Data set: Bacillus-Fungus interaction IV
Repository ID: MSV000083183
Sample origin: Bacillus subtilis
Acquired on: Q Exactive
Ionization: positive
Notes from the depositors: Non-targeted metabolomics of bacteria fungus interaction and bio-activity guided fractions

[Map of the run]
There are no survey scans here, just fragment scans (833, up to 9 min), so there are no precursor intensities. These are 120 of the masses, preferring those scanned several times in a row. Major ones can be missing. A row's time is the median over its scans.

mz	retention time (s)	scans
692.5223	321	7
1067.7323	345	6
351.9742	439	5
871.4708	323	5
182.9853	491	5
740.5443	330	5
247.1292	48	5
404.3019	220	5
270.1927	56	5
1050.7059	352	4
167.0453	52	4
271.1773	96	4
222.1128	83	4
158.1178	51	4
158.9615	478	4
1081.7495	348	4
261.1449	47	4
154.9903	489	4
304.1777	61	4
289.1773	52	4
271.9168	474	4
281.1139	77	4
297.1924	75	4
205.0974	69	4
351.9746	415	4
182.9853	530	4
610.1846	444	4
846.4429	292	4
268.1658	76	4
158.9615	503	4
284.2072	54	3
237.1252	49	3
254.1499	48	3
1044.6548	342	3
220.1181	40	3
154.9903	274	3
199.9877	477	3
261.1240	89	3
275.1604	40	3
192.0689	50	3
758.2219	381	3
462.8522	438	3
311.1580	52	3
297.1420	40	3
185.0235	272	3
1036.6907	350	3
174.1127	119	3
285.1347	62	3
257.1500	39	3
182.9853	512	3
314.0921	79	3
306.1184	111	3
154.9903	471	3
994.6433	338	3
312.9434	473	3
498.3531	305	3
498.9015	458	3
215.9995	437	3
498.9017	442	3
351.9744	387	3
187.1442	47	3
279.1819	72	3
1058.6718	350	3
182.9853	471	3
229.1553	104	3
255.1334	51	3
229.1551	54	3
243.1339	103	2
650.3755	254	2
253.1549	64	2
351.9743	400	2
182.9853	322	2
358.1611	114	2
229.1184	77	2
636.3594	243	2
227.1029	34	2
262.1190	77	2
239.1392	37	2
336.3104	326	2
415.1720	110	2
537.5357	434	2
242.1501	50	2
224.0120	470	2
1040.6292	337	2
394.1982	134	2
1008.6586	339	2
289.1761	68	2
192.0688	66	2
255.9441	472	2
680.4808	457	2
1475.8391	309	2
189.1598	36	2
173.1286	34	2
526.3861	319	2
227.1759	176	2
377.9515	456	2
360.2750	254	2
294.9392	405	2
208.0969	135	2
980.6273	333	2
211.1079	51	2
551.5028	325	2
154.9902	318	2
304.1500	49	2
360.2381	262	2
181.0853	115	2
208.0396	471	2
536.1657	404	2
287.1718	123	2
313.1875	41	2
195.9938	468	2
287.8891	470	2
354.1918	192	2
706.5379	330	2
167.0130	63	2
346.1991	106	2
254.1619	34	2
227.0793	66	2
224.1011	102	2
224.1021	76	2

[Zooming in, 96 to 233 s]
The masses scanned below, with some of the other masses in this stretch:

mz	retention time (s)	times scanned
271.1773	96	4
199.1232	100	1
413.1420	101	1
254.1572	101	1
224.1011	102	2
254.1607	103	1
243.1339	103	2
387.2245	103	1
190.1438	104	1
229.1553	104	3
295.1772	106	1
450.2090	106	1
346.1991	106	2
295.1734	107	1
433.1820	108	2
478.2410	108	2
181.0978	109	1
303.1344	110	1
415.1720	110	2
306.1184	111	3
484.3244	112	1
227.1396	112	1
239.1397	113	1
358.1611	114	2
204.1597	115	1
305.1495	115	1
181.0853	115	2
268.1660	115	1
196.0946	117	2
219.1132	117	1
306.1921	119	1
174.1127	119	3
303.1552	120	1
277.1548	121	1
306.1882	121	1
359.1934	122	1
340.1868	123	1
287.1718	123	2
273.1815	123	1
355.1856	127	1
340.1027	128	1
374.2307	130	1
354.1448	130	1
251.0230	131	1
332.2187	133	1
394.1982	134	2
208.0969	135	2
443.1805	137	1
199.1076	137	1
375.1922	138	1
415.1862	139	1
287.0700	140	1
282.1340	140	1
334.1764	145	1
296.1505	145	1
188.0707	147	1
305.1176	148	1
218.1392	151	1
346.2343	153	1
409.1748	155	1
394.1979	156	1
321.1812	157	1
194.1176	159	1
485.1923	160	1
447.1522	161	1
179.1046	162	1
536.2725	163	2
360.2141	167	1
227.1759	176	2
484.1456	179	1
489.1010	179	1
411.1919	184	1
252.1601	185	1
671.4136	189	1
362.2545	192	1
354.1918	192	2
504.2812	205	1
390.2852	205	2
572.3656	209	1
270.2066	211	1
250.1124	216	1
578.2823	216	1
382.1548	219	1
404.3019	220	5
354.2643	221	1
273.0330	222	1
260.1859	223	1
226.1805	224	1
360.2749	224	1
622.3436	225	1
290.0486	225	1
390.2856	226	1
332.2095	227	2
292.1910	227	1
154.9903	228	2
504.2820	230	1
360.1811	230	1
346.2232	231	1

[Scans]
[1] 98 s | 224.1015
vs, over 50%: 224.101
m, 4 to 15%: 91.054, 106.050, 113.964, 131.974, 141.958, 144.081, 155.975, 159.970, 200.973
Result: Reads as inorganic or metal-containing ion. Confidence 0.80.

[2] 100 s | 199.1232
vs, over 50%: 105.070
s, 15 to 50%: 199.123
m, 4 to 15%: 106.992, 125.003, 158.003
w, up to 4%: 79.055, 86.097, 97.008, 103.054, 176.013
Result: Likely formula C13H15N2 ([M]+, ion C13H15N2+). Confidence 0.71.
Peak assignments:
105.070 = C8H9+ loss of C5H6N2
199.123 = C13H15N2+ precursor
Possible structures (probability):
0.48 1-[(3-methylphenyl)methyl]pyridin-1-ium-2-amine, Cc1cccc(C[n+]2ccccc2N)c1 as [M]+
0.16 1-[(3-methylphenyl)methyl]pyridin-4-imine, Cc1cccc(Cn2ccc(=N)cc2)c1 as [M+H]+
0.36 other

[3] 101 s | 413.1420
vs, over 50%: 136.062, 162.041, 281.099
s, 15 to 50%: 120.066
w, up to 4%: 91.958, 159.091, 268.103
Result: [M+H]+ of C15H20N6O8, probably N6-Threonylcarbamoyladenosine, CC(O)C(NC(=O)Nc1ncnc2c1ncn2C1OC(CO)C(O)C1O)C(=O)O. Confidence 0.76. Likely class: Purine nucleosides.
Peak assignments:
120.066 = C4H10NO3+ from *NC(C(=O)O)C(C)O
136.062 = C5H6N5+ protonated adenine
162.041 = C6H4N5O+
281.099 = C10H13N6O4+ from *n1cnc2c(NC(=O)NC(C(=O)O)C(C)O)ncnc21
Possible structures for C15H20N6O8 [M+H]+ (probability):
0.76 N6-Threonylcarbamoyladenosine, CC(O)C(NC(=O)Nc1ncnc2c1ncn2C1OC(CO)C(O)C1O)C(=O)O
0.24 other

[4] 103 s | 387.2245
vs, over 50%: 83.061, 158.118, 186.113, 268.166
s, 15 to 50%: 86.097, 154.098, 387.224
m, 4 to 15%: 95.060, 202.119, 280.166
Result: Formula candidates: C17H31N4O6+ 0.46. Small ions: 95.060 C5H7N2+, 86.097 C5H12N+, 83.061 C4H7N2+. Commonly read as 86.097 (leucine or isoleucine immonium), though other structures fit.

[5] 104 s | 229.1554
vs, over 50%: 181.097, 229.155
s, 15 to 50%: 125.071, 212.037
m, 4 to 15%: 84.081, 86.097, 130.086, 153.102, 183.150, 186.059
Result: Likely formula C11H20N2O3 ([M+H]+, ion C11H21N2O3+). Confidence 0.84.
Peak assignments:
84.081 = C5H10N+
86.097 = C5H12N+
125.071 = C6H9N2O+
130.086 = C6H12NO2+ loss of C5H9NO
153.102 = C8H13N2O+ loss of C3H8O2
181.097 = C9H13N2O2+
183.150 = C10H19N2O+ loss of CH2O2
229.155 = C11H21N2O3+ precursor

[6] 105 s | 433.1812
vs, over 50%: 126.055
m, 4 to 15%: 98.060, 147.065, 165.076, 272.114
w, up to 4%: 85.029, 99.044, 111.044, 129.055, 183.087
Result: Best ion formula, uncertain: C18H29N2O10+. Confidence 0.75.
Peak assignments:
98.060 = C5H8NO+
126.055 = C6H8NO2+
147.065 = C6H11O4+
165.076 = C6H13O5+
272.114 = C12H18NO6+

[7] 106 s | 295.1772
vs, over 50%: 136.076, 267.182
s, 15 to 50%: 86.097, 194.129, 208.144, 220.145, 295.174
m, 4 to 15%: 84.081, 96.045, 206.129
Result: Best ion formula, uncertain: C14H23N4O3+. Confidence 0.74.
Peak assignments:
84.081 = C5H10N+
86.097 = C5H12N+
96.045 = C5H6NO+
136.076 = C8H10NO+
194.129 = C10H16N3O+
206.129 = C11H16N3O+ loss of C3H7NO2
208.144 = C11H18N3O+ loss of C3H5NO2
220.145 = C12H18N3O+ loss of C2H5NO2
267.182 = C13H23N4O2+ loss of CO
295.174 = C14H23N4O3+ precursor

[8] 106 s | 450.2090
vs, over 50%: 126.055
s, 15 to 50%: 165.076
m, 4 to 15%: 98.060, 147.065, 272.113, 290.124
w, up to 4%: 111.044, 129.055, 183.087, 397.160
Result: Likely formula C18H28N2O10 ([M+NH4]+, ion C18H32N3O10+). Confidence 0.76.
Peak assignments:
98.060 = C5H8NO+
126.055 = C6H8NO2+
147.065 = C6H11O4+
165.076 = C6H13O5+
272.113 = C12H18NO6+
290.124 = C12H20NO7+

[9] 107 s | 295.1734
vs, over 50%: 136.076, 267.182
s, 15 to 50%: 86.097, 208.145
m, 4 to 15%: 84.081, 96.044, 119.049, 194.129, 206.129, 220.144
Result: Best ion formula, uncertain: C12H24N4NaO3+. This ion alone may not settle the call. Confidence 0.54.
Peak assignments:
84.081 = C5H10N+
86.097 = C5H12N+
96.044 = C5H6NO+
119.049 = C8H7O+
136.076 = C8H10NO+
194.129 = C10H16N3O+
206.129 = C11H16N3O+
208.145 = C11H18N3O+
220.144 = C12H18N3O+

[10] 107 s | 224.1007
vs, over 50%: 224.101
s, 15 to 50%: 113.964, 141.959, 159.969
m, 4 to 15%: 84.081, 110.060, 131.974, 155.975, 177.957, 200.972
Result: Reads as inorganic or metal-containing ion. Confidence 0.80.

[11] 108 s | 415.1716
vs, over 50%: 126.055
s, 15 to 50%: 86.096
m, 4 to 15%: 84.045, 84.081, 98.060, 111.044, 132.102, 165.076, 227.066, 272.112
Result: Best ion formula, uncertain: C18H27N2O9+. This ion alone may not settle the call. Confidence 0.73.
Peak assignments:
84.045 = C4H6NO+
84.081 = C5H10N+
86.096 = C5H12N+
98.060 = C5H8NO+
111.044 = C6H7O2+
126.055 = C6H8NO2+
132.102 = C6H14NO2+
165.076 = C6H13O5+
227.066 = C9H11N2O5+
272.112 = C12H18NO6+

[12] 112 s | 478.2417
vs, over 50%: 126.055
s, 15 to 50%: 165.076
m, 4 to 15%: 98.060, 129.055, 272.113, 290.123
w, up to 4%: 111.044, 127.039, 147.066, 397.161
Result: Formula candidates: C23H37NNaO8+ 0.14; C25H36NO8+ 0.08.

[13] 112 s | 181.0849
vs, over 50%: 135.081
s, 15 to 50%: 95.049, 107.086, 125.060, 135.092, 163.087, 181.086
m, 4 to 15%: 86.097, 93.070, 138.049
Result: Neutral losses: C2H2O3 to 107.086. Small ions: 135.092 C8H11N2+, 107.086 C8H11+, 93.070 C7H9+.

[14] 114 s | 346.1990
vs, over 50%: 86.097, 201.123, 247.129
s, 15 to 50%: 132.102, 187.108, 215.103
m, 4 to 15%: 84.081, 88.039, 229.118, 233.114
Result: Best ion formula, uncertain: C15H28N3O6+. Confidence 0.79.
Peak assignments:
84.081 = C5H10N+
86.097 = C5H12N+
88.039 = C3H6NO2+
132.102 = C6H14NO2+
187.108 = C8H15N2O3+
201.123 = C9H17N2O3+
215.103 = C9H15N2O4+
229.118 = C10H17N2O4+
233.114 = C9H17N2O5+
247.129 = C10H19N2O5+ loss of C5H9NO
Possible structures for C15H27N3O6 [M+H]+ (probability):
0.04 Leu-Asp-Val, CC(C)CC(N)C(=O)NC(CC(=O)O)C(=O)NC(C(=O)O)C(C)C
0.04 Ile-Asp-Val, CCC(C)C(N)C(=O)NC(CC(=O)O)C(=O)NC(C(=O)O)C(C)C
0.04 Val-Asp-Ile, CCC(C)C(NC(=O)C(CC(=O)O)NC(=O)C(N)C(C)C)C(=O)O
0.03 Val-Asp-Leu, CC(C)CC(NC(=O)C(CC(=O)O)NC(=O)C(N)C(C)C)C(=O)O
0.85 other

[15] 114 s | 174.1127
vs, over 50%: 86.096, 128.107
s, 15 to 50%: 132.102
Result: Tentatively N-acetyl-l-leucine, CC(=O)NC(CC(C)C)C(=O)O or a related isomer (C8H15NO3, [M+H]+). Confidence 0.63. Likely class: Carboxylic acids and derivatives.
Peak assignments:
86.096 = C5H12N+ loss of C3H4O3
128.107 = C7H14NO+ loss of CH2O2
132.102 = C6H14NO2+ loss of C2H2O

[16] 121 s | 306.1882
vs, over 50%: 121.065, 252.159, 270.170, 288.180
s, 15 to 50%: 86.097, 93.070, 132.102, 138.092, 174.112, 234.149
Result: Small ions: 93.070 C7H9+, 86.097 C5H12N+. Commonly read as 86.097 (leucine or isoleucine immonium), though other structures fit.

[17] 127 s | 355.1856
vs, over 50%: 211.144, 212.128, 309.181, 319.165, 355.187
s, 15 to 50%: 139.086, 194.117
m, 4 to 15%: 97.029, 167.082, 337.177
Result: Likely formula C17H26N2O6 ([M+H]+, ion C17H27N2O6+). Confidence 0.84.
Peak assignments:
97.029 = C5H5O2+
139.086 = C7H11N2O+
167.082 = C8H11N2O2+
194.117 = C11H16NO2+
211.144 = C11H19N2O2+
212.128 = C11H18NO3+
309.181 = C16H25N2O4+ loss of CH2O2
319.165 = C17H23N2O4+ loss of 2 H2O
337.177 = C17H25N2O5+ loss of H2O
355.187 = C17H27N2O6+ precursor
Possible structures for C17H26N2O6 [M+H]+ (probability):
0.27 CC(C)CC1C(=O)N2CCCC2C2(O)OC(C(=O)O)(C(C)C)C(=O)N12
0.73 other

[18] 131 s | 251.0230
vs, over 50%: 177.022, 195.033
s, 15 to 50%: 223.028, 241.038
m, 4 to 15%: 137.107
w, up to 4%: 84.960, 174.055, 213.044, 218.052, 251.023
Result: Likely calcium adduct ion: CaC10H11O5+. Confidence 0.95.

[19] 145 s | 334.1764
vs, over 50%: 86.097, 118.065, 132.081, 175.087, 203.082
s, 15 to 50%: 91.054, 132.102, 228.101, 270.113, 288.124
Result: Likely formula C17H23N3O4 ([M+H]+, ion C17H24N3O4+). Confidence 0.79. Likely class: Carboxylic acids and derivatives.
Peak assignments:
86.097 = C5H12N+
91.054 = C7H7+
118.065 = C8H8N+
132.081 = C9H10N+
132.102 = C6H14NO2+
175.087 = C10H11N2O+
203.082 = C11H11N2O2+
228.101 = C14H14NO2+
270.113 = C16H16NO3+
288.124 = C16H18NO4+ loss of CH6N2

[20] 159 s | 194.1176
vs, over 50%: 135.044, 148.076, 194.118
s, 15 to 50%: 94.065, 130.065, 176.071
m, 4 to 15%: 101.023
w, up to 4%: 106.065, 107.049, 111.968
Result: Likely formula C11H15NO2 ([M+H]+, ion C11H16NO2+). Confidence 0.80.
Peak assignments:
94.065 = C6H8N+
107.049 = C7H7O+ loss of C4H9NO
130.065 = C9H8N+
135.044 = C8H7O2+ loss of C3H9N
148.076 = C9H10NO+ loss of C2H6O
194.118 = C11H16NO2+ precursor
Possible structures for C11H15NO2 [M+H]+ (probability):
0.35 Ethyl 2-(ethylamino)benzoate, CCNc1ccccc1C(=O)OCC
0.65 other

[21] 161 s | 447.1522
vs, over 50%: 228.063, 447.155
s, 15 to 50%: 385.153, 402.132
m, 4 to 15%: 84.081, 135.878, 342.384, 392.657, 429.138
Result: Formula candidates: C20H23N4O8+ 0.49. Neutral losses: CH3NO to 402.132. Small ions: 84.081 C5H10N+.

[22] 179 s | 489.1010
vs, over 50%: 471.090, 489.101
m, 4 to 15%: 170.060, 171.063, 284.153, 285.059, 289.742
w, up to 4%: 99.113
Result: Best ion formula, uncertain: C21H22NaO12+. Confidence 0.68.
Peak assignments:
171.063 = C6H12NaO4+
471.090 = C21H20NaO11+ loss of H2O
489.101 = C21H22NaO12+ precursor

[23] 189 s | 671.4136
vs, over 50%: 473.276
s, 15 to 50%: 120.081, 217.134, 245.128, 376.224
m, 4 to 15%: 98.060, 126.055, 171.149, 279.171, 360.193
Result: Likely formula C35H54N6O7 ([M+H]+, ion C35H55N6O7+). Confidence 1.00. Likely class: Polypeptides.
Peak assignments:
98.060 = C5H8NO+
120.081 = C8H10N+
126.055 = C6H8NO2+
171.149 = C9H19N2O+
217.134 = C13H17N2O+
245.128 = C14H17N2O2+
279.171 = C15H23N2O3+
360.193 = C19H26N3O4+
376.224 = C20H30N3O4+
473.276 = C25H37N4O5+
Possible structures for C35H54N6O7 [M+H]+ (probability):
0.47 CC(C)CC(NC(=O)C(Cc1ccccc1)NC(=O)C1CCCN1C(=O)C1CCCN1C(=O)C(NC(=O)C(N)C(C)C)C(C)C)C(=O)O
0.03 CCC(C)C(NC(=O)C(Cc1ccccc1)NC(=O)C1CCCN1C(=O)C1CCCN1C(=O)C(NC(=O)C(N)C(C)C)C(C)C)C(=O)O (in silico)
0.50 other

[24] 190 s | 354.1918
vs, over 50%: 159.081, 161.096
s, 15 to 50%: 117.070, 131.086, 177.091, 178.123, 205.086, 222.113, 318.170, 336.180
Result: Likely formula C18H27NO6 ([M+H]+, ion C18H28NO6+). Confidence 0.76.
Peak assignments:
117.070 = C9H9+
131.086 = C10H11+
159.081 = C11H11O+
161.096 = C11H13O+
177.091 = C11H13O2+
178.123 = C11H16NO+
205.086 = C12H13O3+
222.113 = C12H16NO3+
318.170 = C18H24NO4+ loss of 2 H2O
336.180 = C18H26NO5+ loss of H2O

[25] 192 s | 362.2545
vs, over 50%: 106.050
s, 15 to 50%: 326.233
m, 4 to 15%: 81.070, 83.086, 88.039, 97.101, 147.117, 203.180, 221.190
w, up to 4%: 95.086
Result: Likely formula C18H35NO6 ([M+H]+, ion C18H36NO6+). Confidence 0.99.
Peak assignments:
81.070 = C6H9+
83.086 = C6H11+
88.039 = C3H6NO2+
97.101 = C7H13+
106.050 = C3H8NO3+
147.117 = C11H15+
203.180 = C15H23+
221.190 = C15H25O+
326.233 = C18H32NO4+ loss of 2 H2O

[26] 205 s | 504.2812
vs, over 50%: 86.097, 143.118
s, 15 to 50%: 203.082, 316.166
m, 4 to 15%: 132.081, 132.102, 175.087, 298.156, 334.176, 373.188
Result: Likely formula C25H37N5O6 ([M+H]+, ion C25H38N5O6+). Confidence 0.88.
Peak assignments:
86.097 = C5H12N+
132.081 = C9H10N+
132.102 = C6H14NO2+
143.118 = C7H15N2O+
175.087 = C10H11N2O+
203.082 = C11H11N2O2+
298.156 = C17H20N3O2+
316.166 = C17H22N3O3+
334.176 = C17H24N3O4+
373.188 = C19H25N4O4+

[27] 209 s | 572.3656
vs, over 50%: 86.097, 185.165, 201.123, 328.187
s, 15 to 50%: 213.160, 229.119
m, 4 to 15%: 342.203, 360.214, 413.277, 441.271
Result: Likely formula C27H49N5O8 ([M+H]+, ion C27H50N5O8+). Confidence 1.00.
Peak assignments:
86.097 = C5H12N+
185.165 = C10H21N2O+
201.123 = C9H17N2O3+
213.160 = C11H21N2O2+
229.119 = C10H17N2O4+
328.187 = C15H26N3O5+
342.203 = C16H28N3O5+
360.214 = C16H30N3O6+
413.277 = C20H37N4O5+
441.271 = C21H37N4O6+

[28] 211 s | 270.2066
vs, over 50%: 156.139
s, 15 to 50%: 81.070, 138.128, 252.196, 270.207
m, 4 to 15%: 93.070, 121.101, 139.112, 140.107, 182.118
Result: Likely formula C15H27NO3 ([M+H]+, ion C15H28NO3+). Confidence 0.86.
Peak assignments:
81.070 = C6H9+
93.070 = C7H9+
121.101 = C9H13+
138.128 = C9H16N+
139.112 = C9H15O+
140.107 = C8H14NO+
156.139 = C9H18NO+
182.118 = C10H16NO2+ loss of C5H12O
252.196 = C15H26NO2+ loss of H2O
270.207 = C15H28NO3+ precursor

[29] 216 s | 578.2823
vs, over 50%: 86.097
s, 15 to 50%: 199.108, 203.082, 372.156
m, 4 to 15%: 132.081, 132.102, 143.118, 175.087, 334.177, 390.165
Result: Small ions: 132.081 C9H10N+, 86.097 C5H12N+. Commonly read as 86.097 (leucine or isoleucine immonium), though other structures fit.

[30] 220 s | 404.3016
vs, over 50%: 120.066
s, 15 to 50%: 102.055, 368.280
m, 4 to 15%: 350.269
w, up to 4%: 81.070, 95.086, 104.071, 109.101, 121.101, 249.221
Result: Likely formula C21H41NO6 ([M+H]+, ion C21H42NO6+). Confidence 0.87.
Peak assignments:
102.055 = C4H8NO2+
120.066 = C4H10NO3+
350.269 = C21H36NO3+ loss of 3 H2O
368.280 = C21H38NO4+ loss of 2 H2O

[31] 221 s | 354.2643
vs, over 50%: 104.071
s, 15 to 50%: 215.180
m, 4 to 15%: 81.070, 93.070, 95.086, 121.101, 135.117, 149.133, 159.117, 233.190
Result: Likely formula C20H35NO4 ([M+H]+, ion C20H36NO4+). Confidence 0.95.
Peak assignments:
81.070 = C6H9+
93.070 = C7H9+
95.086 = C7H11+
104.071 = C4H10NO2+
121.101 = C9H13+
135.117 = C10H15+
149.133 = C11H17+
159.117 = C12H15+
233.190 = C16H25O+

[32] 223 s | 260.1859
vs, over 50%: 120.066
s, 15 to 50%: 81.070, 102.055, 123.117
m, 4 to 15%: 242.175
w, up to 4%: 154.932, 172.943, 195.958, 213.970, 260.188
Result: Ion formula C13H26NO4+; adduct and structure open. Confidence 1.00. Likely class: Carboxylic acids and derivatives.
Peak assignments:
81.070 = C6H9+
102.055 = C4H8NO2+
120.066 = C4H10NO3+
123.117 = C9H15+
242.175 = C13H24NO3+ loss of H2O
260.188 = C13H26NO4+ precursor

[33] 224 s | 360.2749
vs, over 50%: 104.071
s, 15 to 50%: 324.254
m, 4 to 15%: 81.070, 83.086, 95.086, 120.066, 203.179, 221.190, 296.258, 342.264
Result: Likely formula C19H37NO5 ([M+H]+, ion C19H38NO5+). Confidence 0.98. Likely class: Carboxylic acids and derivatives.
Peak assignments:
81.070 = C6H9+
83.086 = C6H11+
95.086 = C7H11+
104.071 = C4H10NO2+
120.066 = C4H10NO3+
296.258 = C18H34NO2+ loss of CH2O2 + H2O
324.254 = C19H34NO3+ loss of 2 H2O
342.264 = C19H36NO4+ loss of H2O

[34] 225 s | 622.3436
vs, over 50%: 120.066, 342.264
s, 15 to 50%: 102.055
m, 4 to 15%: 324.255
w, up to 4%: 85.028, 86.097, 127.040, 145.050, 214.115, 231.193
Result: Likely formula C29H51NO13 ([M+H]+, ion C29H52NO13+). Confidence 0.95.
Peak assignments:
102.055 = C4H8NO2+
120.066 = C4H10NO3+
324.255 = C19H34NO3+
342.264 = C19H36NO4+

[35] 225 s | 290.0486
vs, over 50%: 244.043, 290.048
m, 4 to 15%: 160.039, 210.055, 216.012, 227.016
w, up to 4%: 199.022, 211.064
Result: Likely formula C14H11NO4S ([M+H]+, ion C14H12NO4S+). Confidence 0.87.
Peak assignments:
160.039 = C9H6NO2+
210.055 = C13H8NO2+ loss of CH4O2S
216.012 = C11H6NO2S+ loss of C3H6O2
227.016 = C13H7O2S+ loss of CH5NO2
244.043 = C13H10NO2S+ loss of CH2O2
290.048 = C14H12NO4S+ precursor

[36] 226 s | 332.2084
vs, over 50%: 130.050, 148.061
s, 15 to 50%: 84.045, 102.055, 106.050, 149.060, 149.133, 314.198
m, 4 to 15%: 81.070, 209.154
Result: Likely formula C16H29NO6 ([M+H]+, ion C16H30NO6+). Confidence 0.99. Likely class: Carboxylic acids and derivatives.
Peak assignments:
81.070 = C6H9+
84.045 = C4H6NO+
102.055 = C4H8NO2+
106.050 = C3H8NO3+
130.050 = C5H8NO3+
148.061 = C5H10NO4+
149.060 = C9H9O2+
149.133 = C11H17+
209.154 = C13H21O2+
314.198 = C16H28NO5+ loss of H2O
Possible structures for C16H29NO6 [M+H]+ (probability):
0.12 3-hydroxyundecanoyl glutamic acid, CCCCCCCCC(O)CC(=O)NC(CCC(=O)O)C(=O)O (in silico)
0.88 other

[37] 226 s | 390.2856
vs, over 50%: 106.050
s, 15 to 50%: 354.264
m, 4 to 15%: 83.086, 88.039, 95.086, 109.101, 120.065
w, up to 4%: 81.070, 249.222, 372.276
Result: Likely formula C20H39NO6 ([M+H]+, ion C20H40NO6+). Confidence 0.98.
Peak assignments:
83.086 = C6H11+
88.039 = C3H6NO2+
95.086 = C7H11+
106.050 = C3H8NO3+
109.101 = C8H13+
120.065 = C4H10NO3+
354.264 = C20H36NO4+ loss of 2 H2O

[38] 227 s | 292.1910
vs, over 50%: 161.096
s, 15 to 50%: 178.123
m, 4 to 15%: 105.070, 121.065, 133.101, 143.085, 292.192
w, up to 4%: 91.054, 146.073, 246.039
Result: Likely formula C17H25NO3 ([M+H]+, ion C17H26NO3+). Confidence 0.91.
Peak assignments:
105.070 = C8H9+
121.065 = C8H9O+
133.101 = C10H13+
143.085 = C11H11+
161.096 = C11H13O+
178.123 = C11H16NO+
292.192 = C17H26NO3+ precursor

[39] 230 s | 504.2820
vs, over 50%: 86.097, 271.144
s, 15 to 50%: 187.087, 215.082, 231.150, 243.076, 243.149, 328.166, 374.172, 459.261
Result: Neutral losses: CH3NO to 459.261. Small ions: 86.097 C5H12N+. Commonly read as 86.097 (leucine or isoleucine immonium), though other structures fit.

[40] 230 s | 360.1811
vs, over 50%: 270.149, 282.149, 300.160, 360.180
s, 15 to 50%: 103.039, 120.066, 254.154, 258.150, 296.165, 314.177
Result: Likely formula C20H25NO5 ([M+H]+, ion C20H26NO5+). Confidence 0.97.
Peak assignments:
103.039 = C4H7O3+
120.066 = C4H10NO3+
254.154 = C17H20NO+
258.150 = C16H20NO2+
270.149 = C17H20NO2+ loss of C3H6O3
282.149 = C18H20NO2+ loss of C2H6O3
296.165 = C19H22NO2+ loss of CH2O2 + H2O
300.160 = C18H22NO3+ loss of C2H4O2
314.177 = C19H24NO3+ loss of CH2O2
360.180 = C20H26NO5+ precursor

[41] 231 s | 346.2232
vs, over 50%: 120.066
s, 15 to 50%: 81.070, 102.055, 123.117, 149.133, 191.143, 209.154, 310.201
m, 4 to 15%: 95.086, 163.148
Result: Likely formula C17H31NO6 ([M+H]+, ion C17H32NO6+). Confidence 0.98.
Peak assignments:
81.070 = C6H9+
95.086 = C7H11+
102.055 = C4H8NO2+
120.066 = C4H10NO3+
123.117 = C9H15+
149.133 = C11H17+
163.148 = C12H19+
209.154 = C13H21O2+
310.201 = C17H28NO4+ loss of 2 H2O

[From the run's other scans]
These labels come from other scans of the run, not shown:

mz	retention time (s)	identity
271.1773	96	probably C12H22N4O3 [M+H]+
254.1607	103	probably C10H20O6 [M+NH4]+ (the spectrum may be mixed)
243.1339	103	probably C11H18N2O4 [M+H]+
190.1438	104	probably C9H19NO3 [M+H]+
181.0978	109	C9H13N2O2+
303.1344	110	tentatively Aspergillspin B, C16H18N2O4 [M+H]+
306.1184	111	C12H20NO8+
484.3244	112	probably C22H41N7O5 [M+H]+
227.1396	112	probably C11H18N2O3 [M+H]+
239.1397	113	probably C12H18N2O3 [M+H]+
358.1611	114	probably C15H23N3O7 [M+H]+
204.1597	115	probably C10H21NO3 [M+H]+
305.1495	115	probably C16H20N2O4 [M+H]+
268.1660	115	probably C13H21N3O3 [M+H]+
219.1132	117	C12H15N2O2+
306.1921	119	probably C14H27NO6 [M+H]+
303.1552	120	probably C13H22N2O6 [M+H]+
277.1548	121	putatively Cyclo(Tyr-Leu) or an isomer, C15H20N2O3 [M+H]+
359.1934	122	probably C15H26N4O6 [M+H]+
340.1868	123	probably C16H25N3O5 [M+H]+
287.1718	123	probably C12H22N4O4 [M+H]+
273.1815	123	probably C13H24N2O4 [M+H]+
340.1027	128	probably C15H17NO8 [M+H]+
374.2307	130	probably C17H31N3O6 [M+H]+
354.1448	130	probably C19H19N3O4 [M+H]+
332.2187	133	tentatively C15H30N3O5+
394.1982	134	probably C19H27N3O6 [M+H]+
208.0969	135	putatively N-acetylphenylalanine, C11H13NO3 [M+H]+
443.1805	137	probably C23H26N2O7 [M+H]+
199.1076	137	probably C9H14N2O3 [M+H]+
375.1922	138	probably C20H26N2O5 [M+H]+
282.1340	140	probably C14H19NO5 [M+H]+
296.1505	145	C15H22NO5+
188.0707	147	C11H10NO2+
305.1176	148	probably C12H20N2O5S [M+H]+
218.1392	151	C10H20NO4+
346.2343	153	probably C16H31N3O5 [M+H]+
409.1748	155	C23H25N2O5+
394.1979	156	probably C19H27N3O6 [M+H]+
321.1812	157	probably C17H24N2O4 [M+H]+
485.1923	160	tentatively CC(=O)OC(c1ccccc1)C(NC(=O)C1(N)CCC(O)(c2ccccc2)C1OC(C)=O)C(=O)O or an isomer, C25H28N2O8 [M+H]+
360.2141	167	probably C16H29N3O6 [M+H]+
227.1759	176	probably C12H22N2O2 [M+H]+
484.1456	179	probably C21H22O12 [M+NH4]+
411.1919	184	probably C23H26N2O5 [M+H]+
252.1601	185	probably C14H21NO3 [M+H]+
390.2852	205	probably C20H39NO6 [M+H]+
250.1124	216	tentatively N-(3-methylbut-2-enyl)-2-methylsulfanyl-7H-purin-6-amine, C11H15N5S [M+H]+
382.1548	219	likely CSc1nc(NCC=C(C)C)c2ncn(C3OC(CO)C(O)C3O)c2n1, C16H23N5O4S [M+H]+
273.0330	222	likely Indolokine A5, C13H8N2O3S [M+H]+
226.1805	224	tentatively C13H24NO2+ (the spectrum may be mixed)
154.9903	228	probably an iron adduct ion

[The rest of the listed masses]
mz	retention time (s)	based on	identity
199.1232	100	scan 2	probably C13H15N2 [M]+
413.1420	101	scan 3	likely N6-Threonylcarbamoyladenosine, C15H20N6O8 [M+H]+
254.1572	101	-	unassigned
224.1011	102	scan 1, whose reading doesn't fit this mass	unassigned
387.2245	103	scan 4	unassigned
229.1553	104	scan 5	probably C11H20N2O3 [M+H]+
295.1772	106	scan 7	tentatively C14H23N4O3+
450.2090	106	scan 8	probably C18H28N2O10 [M+NH4]+
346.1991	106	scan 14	tentatively C15H28N3O6+
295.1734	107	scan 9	tentatively C12H24N4NaO3+
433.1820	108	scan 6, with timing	probably [M+H]+ of the molecule that gives 450.2090 (C18H28N2O10)
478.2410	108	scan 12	unassigned
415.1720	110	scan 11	tentatively C18H27N2O9+
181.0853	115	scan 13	unassigned
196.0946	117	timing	probably [M+Na]+ of the molecule that gives 174.1127 (tentatively N-acetyl-l-leucine or an isomer)
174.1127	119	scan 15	tentatively N-acetyl-l-leucine or an isomer, C8H15NO3 [M+H]+
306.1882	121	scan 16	unassigned
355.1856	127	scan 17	probably C17H26N2O6 [M+H]+
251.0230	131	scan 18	probably a calcium adduct ion
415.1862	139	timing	probably [2M+H]+ of the molecule that gives 208.0969 (putatively N-acetylphenylalanine)
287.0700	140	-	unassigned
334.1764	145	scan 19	probably C17H23N3O4 [M+H]+
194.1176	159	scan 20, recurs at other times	probably C11H15NO2 [M+H]+ (perhaps background, or a peak's tail)
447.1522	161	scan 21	unassigned
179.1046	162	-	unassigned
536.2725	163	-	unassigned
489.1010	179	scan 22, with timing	probably [M+Na]+ of the molecule that gives 484.1456 (C21H22O12)
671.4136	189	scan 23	probably C35H54N6O7 [M+H]+
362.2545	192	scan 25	probably C18H35NO6 [M+H]+
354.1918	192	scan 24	probably C18H27NO6 [M+H]+
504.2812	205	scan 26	probably C25H37N5O6 [M+H]+
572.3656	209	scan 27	probably C27H49N5O8 [M+H]+
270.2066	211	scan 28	probably C15H27NO3 [M+H]+
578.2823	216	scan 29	unassigned
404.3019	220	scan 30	probably C21H41NO6 [M+H]+
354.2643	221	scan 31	probably C20H35NO4 [M+H]+
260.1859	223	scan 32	C13H26NO4+
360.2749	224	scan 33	probably C19H37NO5 [M+H]+
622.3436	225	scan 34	probably C29H51NO13 [M+H]+
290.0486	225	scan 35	probably C14H11NO4S [M+H]+
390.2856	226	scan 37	probably C20H39NO6 [M+H]+
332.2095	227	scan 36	probably C16H29NO6 [M+H]+
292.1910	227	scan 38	probably C17H25NO3 [M+H]+
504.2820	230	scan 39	unassigned
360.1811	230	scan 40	probably C20H25NO5 [M+H]+
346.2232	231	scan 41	probably C17H31NO6 [M+H]+

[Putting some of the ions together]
- At 106 s, 2 masses probably come from one molecule, C18H28N2O10: 450.2090 [M+NH4]+ and 433.1820 [M+H]+.
- At 119 s, 2 masses probably come from one molecule, tentatively N-acetyl-l-leucine or an isomer (C8H15NO3): 174.1127 [M+H]+ and 196.0946 [M+Na]+.
- At 135 s, 2 masses probably come from one molecule, putatively N-acetylphenylalanine (C11H13NO3): 208.0969 [M+H]+ and 415.1862 [2M+H]+.
- At 179 s, 2 masses probably come from one molecule, C21H22O12: 484.1456 [M+NH4]+ and 489.1010 [M+Na]+.